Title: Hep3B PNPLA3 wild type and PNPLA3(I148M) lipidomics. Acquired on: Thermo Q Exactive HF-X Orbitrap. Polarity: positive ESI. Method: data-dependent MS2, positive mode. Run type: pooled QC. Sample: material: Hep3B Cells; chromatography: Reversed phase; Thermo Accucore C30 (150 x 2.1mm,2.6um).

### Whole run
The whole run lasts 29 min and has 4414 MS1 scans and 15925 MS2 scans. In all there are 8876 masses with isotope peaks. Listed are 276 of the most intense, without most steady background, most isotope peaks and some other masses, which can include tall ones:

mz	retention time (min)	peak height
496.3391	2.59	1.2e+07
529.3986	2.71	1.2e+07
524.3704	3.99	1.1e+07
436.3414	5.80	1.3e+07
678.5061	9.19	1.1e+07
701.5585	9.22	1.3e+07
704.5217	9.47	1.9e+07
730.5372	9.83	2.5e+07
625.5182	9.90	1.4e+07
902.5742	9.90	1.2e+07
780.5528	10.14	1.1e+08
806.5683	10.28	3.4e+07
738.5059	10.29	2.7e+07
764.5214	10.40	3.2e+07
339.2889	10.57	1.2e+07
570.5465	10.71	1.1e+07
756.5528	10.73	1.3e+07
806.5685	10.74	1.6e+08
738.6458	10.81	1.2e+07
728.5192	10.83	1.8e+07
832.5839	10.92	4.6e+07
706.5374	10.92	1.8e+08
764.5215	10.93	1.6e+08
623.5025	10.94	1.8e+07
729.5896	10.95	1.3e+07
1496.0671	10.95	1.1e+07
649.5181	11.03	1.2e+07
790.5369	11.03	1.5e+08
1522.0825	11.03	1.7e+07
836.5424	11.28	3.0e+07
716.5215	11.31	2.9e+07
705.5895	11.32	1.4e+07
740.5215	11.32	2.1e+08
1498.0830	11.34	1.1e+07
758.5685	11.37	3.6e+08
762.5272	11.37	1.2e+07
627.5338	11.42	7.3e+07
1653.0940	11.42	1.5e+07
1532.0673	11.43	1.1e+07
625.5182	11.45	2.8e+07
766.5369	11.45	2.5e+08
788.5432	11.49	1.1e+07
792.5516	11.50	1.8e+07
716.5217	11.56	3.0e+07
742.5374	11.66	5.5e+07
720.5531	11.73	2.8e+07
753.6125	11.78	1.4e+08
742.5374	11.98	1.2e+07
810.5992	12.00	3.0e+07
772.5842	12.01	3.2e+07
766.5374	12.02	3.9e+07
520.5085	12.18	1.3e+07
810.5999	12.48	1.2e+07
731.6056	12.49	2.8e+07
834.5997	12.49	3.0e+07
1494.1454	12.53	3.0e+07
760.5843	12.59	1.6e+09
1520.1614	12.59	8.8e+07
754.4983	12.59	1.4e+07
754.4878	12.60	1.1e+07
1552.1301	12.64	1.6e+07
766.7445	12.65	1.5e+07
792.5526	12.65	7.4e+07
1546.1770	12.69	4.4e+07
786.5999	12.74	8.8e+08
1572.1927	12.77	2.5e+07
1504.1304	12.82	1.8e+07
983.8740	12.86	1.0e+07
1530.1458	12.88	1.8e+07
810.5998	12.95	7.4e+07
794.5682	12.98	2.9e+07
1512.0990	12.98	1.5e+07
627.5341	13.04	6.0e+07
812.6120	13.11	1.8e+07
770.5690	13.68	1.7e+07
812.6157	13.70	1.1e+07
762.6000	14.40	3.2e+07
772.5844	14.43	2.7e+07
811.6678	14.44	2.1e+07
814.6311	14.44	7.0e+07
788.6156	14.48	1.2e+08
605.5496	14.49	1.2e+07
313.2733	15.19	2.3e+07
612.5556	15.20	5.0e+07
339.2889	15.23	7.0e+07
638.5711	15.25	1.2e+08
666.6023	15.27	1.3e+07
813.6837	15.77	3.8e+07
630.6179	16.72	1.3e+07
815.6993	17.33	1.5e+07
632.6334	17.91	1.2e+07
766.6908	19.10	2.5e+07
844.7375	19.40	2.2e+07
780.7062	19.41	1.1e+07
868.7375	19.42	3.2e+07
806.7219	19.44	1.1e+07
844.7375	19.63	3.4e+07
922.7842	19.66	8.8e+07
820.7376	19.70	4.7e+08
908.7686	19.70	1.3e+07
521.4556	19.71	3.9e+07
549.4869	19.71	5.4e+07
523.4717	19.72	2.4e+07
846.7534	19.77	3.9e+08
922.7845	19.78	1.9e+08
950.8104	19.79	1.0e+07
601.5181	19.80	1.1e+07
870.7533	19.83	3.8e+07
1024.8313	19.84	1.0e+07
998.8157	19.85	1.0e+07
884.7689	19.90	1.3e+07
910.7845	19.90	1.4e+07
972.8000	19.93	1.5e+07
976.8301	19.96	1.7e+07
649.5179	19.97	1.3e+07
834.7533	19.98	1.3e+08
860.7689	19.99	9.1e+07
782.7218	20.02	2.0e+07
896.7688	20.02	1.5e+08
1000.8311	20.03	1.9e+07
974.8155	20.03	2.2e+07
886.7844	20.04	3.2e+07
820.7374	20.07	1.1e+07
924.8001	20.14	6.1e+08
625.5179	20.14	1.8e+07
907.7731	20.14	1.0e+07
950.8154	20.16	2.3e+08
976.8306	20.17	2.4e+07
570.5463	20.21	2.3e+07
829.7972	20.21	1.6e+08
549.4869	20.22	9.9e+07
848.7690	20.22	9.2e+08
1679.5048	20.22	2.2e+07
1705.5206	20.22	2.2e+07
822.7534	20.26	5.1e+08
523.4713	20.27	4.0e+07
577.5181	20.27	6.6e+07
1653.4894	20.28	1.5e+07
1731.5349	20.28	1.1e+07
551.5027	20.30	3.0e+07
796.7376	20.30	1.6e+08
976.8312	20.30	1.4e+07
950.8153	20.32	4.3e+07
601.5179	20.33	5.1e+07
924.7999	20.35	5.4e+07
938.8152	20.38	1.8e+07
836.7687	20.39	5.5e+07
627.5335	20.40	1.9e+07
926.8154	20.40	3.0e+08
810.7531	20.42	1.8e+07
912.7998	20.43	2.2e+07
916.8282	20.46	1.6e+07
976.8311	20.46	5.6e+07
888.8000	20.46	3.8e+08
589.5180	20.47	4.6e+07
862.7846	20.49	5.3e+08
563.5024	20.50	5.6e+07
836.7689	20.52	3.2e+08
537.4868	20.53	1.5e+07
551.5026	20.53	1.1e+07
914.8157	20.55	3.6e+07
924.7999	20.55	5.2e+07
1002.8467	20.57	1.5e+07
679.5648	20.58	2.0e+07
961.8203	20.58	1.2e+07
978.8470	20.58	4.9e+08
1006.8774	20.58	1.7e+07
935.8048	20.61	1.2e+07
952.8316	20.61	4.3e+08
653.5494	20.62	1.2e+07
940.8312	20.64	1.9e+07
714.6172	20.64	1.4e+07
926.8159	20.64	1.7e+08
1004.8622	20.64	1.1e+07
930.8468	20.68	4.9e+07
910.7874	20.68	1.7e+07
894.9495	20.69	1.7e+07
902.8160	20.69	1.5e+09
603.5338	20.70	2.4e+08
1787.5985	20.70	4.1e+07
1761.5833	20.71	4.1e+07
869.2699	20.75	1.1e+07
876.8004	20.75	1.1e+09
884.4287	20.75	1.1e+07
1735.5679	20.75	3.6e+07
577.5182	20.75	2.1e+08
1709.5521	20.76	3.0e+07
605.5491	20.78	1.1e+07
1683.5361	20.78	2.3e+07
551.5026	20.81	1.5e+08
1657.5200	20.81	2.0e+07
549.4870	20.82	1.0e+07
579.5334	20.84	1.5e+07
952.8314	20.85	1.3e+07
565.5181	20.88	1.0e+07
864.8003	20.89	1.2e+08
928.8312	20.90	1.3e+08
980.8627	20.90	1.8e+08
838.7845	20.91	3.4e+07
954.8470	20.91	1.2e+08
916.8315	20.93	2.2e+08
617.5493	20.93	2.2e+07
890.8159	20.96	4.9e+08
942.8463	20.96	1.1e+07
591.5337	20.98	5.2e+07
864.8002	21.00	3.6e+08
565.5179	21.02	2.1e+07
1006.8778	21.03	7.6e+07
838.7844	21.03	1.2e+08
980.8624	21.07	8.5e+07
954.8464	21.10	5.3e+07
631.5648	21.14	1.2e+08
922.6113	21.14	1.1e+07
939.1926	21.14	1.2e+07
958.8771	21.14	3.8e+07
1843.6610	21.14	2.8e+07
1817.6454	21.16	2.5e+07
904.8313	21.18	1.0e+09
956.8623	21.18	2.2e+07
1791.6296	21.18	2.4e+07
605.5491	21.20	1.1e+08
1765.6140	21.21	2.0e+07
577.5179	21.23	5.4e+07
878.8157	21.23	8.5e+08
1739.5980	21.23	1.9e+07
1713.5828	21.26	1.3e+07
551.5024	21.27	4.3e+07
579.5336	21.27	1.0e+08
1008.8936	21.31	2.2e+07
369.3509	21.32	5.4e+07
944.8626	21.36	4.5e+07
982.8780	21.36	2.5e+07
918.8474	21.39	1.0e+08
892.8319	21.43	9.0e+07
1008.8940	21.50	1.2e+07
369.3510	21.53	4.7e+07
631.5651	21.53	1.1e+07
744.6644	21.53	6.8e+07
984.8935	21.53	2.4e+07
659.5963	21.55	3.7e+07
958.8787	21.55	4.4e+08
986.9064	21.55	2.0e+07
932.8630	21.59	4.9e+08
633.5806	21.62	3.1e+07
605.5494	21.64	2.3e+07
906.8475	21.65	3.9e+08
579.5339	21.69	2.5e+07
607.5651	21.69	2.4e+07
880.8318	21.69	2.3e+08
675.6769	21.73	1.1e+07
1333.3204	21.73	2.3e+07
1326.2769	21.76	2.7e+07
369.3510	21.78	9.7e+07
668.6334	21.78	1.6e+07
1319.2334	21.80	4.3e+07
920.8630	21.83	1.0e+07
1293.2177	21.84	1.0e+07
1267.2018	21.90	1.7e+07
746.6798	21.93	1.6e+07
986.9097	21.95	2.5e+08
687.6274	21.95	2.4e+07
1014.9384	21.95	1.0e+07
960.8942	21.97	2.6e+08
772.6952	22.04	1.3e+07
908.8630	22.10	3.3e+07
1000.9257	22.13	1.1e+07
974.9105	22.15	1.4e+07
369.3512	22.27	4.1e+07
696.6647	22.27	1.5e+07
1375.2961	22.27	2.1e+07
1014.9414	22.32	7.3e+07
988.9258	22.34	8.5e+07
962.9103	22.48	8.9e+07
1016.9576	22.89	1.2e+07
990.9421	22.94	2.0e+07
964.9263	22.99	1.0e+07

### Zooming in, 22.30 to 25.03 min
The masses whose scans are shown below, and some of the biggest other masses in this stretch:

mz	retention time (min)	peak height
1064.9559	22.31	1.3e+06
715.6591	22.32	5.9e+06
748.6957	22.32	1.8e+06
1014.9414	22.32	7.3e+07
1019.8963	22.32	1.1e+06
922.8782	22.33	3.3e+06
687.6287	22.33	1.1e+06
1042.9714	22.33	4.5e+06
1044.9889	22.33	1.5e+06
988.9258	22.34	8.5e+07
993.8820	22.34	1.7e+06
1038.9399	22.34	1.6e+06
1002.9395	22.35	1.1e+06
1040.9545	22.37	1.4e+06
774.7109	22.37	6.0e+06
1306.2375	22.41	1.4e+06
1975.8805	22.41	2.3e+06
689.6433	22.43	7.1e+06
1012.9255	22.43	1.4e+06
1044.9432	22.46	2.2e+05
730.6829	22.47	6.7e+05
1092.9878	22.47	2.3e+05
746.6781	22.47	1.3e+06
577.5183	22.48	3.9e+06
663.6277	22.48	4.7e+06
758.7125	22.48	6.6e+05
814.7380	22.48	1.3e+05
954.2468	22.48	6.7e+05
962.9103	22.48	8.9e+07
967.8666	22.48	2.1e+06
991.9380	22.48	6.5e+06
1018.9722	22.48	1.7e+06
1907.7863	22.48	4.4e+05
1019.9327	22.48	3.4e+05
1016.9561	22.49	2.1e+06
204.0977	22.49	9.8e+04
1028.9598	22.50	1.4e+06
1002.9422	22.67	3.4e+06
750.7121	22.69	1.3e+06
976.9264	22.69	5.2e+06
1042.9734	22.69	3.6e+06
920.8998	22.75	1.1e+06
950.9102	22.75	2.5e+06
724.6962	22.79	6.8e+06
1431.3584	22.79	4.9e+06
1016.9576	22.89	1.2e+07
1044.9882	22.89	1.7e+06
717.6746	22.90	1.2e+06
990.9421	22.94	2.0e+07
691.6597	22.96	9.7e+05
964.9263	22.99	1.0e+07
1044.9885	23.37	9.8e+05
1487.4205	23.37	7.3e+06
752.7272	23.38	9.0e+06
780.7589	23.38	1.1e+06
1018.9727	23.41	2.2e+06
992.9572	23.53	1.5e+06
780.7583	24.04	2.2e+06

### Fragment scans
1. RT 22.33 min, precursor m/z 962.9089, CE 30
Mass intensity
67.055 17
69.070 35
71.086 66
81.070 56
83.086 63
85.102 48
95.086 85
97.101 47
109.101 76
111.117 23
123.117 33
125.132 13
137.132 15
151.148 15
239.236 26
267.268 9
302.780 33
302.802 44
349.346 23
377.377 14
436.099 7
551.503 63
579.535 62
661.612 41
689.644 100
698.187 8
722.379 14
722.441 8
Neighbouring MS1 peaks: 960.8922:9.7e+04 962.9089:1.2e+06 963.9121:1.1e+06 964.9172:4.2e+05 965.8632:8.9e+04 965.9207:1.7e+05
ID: Peaks explained: 689.644 C45H85O4+, 579.535 C37H71O4+, 109.101 C8H13+, 95.086 C7H11+, 83.086 C6H11+, 71.086 C5H11+. triacylglycerol; TG 58:1; C61H116O6; [M+NH4]+.

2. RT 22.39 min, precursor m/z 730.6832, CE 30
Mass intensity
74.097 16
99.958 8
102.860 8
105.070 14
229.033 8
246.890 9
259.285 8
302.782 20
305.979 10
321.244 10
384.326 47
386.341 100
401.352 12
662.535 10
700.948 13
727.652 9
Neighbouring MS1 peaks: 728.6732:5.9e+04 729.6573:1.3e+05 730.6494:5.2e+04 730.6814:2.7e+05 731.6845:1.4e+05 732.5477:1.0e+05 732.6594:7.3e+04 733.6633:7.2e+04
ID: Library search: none. No formula scored well.

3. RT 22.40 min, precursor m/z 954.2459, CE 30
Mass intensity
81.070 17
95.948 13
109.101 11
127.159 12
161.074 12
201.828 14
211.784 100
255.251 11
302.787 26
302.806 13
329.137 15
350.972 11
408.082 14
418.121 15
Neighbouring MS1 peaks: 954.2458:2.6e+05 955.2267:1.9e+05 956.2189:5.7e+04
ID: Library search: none. No formula scored well.

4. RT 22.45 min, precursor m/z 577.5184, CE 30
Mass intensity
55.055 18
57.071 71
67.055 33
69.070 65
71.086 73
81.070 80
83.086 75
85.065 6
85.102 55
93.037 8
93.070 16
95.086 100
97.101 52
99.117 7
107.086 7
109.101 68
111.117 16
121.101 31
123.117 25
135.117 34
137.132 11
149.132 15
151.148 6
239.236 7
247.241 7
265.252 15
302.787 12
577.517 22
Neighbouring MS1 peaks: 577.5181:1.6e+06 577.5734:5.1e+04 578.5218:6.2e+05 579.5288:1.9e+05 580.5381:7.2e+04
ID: The ion is C37H69O4+. Class: Glycerolipids.

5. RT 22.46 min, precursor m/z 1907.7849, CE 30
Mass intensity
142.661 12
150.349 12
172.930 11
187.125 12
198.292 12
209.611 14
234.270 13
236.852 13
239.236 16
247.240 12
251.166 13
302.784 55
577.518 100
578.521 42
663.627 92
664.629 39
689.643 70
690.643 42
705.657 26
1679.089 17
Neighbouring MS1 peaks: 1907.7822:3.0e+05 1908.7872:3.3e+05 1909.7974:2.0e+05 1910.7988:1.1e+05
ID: Appears at about the same time as scan 1, and the two masses fit one molecule, C61H116O6, as [M+NH4]+ there and [2M+NH4]+ here. So this ion is probably C122H236NO12+.

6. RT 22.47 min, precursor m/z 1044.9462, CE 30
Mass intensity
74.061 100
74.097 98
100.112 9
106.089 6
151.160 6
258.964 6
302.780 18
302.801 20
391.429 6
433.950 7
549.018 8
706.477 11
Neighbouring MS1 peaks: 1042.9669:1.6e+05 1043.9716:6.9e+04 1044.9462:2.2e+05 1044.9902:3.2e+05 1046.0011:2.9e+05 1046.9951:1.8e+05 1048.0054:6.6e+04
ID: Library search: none. No formula scored well. The spectrum may be mixed.

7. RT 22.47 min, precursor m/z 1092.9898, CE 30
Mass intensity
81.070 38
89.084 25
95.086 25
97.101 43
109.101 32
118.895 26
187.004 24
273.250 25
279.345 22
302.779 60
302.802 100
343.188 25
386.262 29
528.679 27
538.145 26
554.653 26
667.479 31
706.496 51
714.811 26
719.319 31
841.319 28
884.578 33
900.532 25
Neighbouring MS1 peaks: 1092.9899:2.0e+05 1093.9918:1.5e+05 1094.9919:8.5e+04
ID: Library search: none. No formula scored well.

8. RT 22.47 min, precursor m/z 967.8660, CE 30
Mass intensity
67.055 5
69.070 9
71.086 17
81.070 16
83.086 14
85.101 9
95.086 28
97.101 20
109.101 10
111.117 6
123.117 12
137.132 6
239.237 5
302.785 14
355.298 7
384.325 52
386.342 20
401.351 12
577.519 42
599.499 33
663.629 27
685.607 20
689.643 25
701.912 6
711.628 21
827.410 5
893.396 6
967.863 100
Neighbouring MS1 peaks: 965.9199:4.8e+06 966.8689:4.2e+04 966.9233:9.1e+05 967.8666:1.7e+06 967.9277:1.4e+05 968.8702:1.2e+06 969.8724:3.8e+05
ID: Appears at about the same time as scan 1, and the two masses fit one molecule, C61H116O6, as [M+NH4]+ there and [M+Na]+ here. From this scan alone: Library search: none. No formula scored well.

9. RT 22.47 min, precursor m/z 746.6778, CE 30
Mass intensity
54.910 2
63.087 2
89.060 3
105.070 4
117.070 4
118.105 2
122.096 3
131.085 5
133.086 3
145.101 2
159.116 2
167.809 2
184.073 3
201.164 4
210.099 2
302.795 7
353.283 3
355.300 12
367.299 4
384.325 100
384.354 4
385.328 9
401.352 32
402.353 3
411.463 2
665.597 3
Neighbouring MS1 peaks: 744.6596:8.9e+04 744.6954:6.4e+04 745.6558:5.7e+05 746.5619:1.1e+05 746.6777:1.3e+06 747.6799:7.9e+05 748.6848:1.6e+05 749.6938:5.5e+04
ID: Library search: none. Formula candidates: C44H93NO5P+, score 0.31.

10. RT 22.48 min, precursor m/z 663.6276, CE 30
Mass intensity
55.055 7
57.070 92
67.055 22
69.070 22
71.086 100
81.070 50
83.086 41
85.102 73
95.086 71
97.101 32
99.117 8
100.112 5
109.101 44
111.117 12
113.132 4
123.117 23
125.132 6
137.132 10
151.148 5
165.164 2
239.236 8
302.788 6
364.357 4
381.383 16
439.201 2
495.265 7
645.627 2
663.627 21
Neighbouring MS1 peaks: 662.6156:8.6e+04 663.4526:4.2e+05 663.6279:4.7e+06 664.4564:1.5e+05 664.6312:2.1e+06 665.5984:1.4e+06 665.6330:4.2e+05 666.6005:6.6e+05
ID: Tentative composition C43H83O4+.

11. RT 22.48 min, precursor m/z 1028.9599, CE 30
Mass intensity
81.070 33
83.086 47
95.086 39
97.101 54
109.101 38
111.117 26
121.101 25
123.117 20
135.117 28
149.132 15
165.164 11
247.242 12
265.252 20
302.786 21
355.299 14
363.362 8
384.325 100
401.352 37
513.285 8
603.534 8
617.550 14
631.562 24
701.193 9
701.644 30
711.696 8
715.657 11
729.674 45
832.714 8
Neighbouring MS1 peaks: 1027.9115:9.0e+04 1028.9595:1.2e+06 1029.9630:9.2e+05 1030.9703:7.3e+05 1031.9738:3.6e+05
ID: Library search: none. No formula scored well.

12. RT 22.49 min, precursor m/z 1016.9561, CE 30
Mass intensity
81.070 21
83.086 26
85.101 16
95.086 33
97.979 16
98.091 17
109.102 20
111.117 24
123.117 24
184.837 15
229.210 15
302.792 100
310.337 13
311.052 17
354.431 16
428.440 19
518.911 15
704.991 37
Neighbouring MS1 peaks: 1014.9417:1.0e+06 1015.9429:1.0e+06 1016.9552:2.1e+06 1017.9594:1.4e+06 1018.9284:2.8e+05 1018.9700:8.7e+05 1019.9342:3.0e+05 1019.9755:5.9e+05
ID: Tentative composition C65H126NO6+. Some main peaks are unassigned, so the spectrum may be mixed.

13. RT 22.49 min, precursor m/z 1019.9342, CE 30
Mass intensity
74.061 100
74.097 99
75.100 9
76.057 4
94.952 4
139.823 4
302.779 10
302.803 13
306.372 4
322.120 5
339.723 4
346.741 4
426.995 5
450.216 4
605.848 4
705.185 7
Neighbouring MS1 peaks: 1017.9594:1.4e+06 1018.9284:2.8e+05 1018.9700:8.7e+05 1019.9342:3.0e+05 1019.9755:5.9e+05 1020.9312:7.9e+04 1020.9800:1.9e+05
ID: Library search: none. No formula scored well. The spectrum may be mixed.

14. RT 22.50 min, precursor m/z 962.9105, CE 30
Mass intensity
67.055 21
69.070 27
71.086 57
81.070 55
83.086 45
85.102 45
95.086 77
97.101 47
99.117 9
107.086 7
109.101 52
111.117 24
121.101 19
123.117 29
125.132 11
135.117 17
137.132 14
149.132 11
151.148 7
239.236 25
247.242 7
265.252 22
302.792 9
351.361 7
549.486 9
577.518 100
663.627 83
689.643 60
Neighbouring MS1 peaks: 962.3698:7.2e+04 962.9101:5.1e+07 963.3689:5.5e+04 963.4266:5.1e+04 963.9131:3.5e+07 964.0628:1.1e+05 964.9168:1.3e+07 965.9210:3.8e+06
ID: Level 3: TG 58:1 | C61H116O6 | [M+NH4]+.

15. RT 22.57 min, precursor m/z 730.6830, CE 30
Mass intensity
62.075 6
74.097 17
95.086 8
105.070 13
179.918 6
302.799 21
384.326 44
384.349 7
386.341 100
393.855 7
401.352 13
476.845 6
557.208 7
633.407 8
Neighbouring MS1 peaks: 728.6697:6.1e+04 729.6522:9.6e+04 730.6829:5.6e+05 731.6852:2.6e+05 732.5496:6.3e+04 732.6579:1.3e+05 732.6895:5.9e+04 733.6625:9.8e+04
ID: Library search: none. No formula scored well.

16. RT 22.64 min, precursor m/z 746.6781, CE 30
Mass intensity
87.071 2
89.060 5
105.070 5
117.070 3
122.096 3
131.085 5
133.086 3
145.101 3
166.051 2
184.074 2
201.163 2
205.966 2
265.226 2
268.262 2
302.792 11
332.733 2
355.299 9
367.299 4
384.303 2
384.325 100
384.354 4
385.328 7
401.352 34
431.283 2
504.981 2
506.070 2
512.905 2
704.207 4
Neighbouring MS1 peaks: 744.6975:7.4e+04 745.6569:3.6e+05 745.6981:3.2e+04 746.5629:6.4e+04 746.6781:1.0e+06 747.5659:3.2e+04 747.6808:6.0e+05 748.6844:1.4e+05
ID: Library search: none. Formula candidates: C44H93NO5P+, score 0.28.

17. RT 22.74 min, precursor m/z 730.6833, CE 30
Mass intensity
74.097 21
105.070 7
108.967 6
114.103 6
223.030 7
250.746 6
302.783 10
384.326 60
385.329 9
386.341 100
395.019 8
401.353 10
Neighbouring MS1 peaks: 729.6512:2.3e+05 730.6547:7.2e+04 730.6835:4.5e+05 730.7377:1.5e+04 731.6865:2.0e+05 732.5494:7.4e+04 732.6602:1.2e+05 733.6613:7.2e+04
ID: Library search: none. No formula scored well.

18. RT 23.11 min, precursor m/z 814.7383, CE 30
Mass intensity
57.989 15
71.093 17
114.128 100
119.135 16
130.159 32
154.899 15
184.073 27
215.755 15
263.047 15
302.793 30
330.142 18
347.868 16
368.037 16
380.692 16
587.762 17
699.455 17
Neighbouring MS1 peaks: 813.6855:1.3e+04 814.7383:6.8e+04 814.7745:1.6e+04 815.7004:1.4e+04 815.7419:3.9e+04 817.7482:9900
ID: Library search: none. No formula scored well.

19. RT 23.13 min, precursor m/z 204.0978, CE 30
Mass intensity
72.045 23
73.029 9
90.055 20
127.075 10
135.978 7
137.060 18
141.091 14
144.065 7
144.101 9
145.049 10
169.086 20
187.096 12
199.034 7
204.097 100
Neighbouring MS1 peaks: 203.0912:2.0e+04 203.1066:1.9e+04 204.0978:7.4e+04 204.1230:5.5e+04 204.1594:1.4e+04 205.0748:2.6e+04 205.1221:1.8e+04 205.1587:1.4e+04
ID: Tentative composition C7H14N3O4+. This spectrum alone may not be enough to confirm it. The spectrum may be mixed.

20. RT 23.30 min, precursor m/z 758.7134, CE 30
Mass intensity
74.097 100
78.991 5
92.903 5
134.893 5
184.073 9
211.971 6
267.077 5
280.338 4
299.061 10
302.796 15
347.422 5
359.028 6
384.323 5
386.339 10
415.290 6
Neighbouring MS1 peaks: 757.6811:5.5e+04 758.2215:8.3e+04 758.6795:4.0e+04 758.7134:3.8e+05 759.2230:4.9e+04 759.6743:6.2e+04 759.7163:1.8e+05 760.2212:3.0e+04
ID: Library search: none. Formula candidates: C46H97NO4P+, score 0.18; C48H92N3O3+, score 0.10.

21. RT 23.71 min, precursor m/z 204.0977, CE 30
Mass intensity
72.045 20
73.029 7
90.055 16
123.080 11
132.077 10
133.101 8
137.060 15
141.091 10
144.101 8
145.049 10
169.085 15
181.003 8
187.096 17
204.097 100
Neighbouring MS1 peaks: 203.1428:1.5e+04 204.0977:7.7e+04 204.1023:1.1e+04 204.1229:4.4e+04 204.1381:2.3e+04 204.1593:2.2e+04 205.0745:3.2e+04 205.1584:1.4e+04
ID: Tentative composition C7H14N3O4+. This spectrum alone may not be enough to confirm it. The spectrum may be mixed.

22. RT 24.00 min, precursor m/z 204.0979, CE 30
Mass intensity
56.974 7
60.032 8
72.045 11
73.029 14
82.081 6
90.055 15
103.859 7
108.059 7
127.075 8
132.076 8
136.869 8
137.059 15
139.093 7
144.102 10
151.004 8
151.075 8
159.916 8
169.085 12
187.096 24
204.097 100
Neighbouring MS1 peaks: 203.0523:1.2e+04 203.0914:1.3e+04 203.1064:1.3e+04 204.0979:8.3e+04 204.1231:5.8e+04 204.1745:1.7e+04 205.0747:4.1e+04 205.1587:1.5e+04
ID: Tentative composition C7H14N3O4+. This spectrum alone may not be enough to confirm it. The spectrum may be mixed.

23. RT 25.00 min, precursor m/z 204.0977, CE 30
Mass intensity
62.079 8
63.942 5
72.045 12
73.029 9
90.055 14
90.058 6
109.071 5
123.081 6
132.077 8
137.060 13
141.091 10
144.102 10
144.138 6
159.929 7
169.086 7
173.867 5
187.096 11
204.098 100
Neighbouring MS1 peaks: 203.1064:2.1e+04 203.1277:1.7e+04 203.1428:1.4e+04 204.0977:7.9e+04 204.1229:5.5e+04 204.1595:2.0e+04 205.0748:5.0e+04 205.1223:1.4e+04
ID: Tentative composition C7H14N3O4+. This spectrum alone may not be enough to confirm it. The spectrum may be mixed.

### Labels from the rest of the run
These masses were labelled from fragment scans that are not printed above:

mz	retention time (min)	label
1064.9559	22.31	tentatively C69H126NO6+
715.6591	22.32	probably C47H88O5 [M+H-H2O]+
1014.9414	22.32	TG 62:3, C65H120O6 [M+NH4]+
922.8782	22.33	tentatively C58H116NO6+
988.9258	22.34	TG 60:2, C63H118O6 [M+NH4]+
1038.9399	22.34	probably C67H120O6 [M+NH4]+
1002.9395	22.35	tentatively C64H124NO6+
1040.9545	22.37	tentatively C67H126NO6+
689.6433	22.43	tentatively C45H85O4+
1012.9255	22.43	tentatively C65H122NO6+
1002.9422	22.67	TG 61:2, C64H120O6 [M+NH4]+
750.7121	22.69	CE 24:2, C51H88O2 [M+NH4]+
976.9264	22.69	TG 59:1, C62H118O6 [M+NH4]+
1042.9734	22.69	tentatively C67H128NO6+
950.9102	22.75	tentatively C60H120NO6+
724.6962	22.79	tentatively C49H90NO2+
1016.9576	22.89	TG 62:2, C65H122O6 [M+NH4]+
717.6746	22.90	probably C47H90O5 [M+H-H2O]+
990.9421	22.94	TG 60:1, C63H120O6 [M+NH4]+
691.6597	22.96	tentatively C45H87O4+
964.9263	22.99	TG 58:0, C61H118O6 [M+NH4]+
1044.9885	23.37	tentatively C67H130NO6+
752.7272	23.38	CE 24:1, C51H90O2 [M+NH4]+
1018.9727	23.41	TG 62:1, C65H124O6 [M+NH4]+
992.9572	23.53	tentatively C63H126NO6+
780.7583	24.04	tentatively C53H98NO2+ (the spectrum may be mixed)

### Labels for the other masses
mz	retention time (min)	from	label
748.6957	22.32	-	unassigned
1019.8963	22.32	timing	probably [M+Na]+ of the molecule that gives 1014.9414 (TG 62:3)
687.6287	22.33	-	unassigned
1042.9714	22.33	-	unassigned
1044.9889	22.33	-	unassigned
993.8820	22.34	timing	probably [M+Na]+ of the molecule that gives 988.9258 (TG 60:2)
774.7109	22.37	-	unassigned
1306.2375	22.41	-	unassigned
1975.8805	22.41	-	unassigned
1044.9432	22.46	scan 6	unassigned
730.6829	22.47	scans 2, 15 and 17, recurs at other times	unassigned (perhaps background, or a peak's tail)
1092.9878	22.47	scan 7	unassigned
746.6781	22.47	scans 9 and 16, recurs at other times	unassigned (perhaps background, or a peak's tail)
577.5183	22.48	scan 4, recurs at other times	C37H69O4+ (perhaps background, or a peak's tail)
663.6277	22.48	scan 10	tentatively C43H83O4+
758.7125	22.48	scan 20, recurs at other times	unassigned (perhaps background, or a peak's tail)
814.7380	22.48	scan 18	unassigned
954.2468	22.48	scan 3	unassigned
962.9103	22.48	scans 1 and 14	TG 58:1, C61H116O6 [M+NH4]+
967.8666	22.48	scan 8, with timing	probably [M+Na]+ of the molecule that gives 962.9103 (TG 58:1)
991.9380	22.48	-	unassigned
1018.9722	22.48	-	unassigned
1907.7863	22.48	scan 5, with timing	probably [2M+NH4]+ of the molecule that gives 962.9103 (TG 58:1)
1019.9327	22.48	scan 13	unassigned
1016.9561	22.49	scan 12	tentatively C65H126NO6+ (the spectrum may be mixed)
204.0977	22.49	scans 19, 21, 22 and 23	tentatively C7H14N3O4+ (the spectrum may be mixed)
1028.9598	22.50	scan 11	unassigned
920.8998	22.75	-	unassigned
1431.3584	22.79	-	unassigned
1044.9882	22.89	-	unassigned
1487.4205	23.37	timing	probably [2M+NH4]+ of the molecule that gives 752.7272 (CE 24:1)
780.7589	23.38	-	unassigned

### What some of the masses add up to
- At 22.32 min, 2 masses probably come from one molecule, TG 62:3 (C65H120O6): 1014.9414 [M+NH4]+ and 1019.8963 [M+Na]+.
- At 22.34 min, 2 masses probably come from one molecule, TG 60:2 (C63H118O6): 988.9258 [M+NH4]+ and 993.8820 [M+Na]+.
- At 22.48 min, 3 masses probably come from one molecule, TG 58:1 (C61H116O6): 962.9103 [M+NH4]+, 967.8666 [M+Na]+ and 1907.7863 [2M+NH4]+.
- At 23.38 min, 2 masses probably come from one molecule, CE 24:1 (C51H90O2): 752.7272 [M+NH4]+ and 1487.4205 [2M+NH4]+.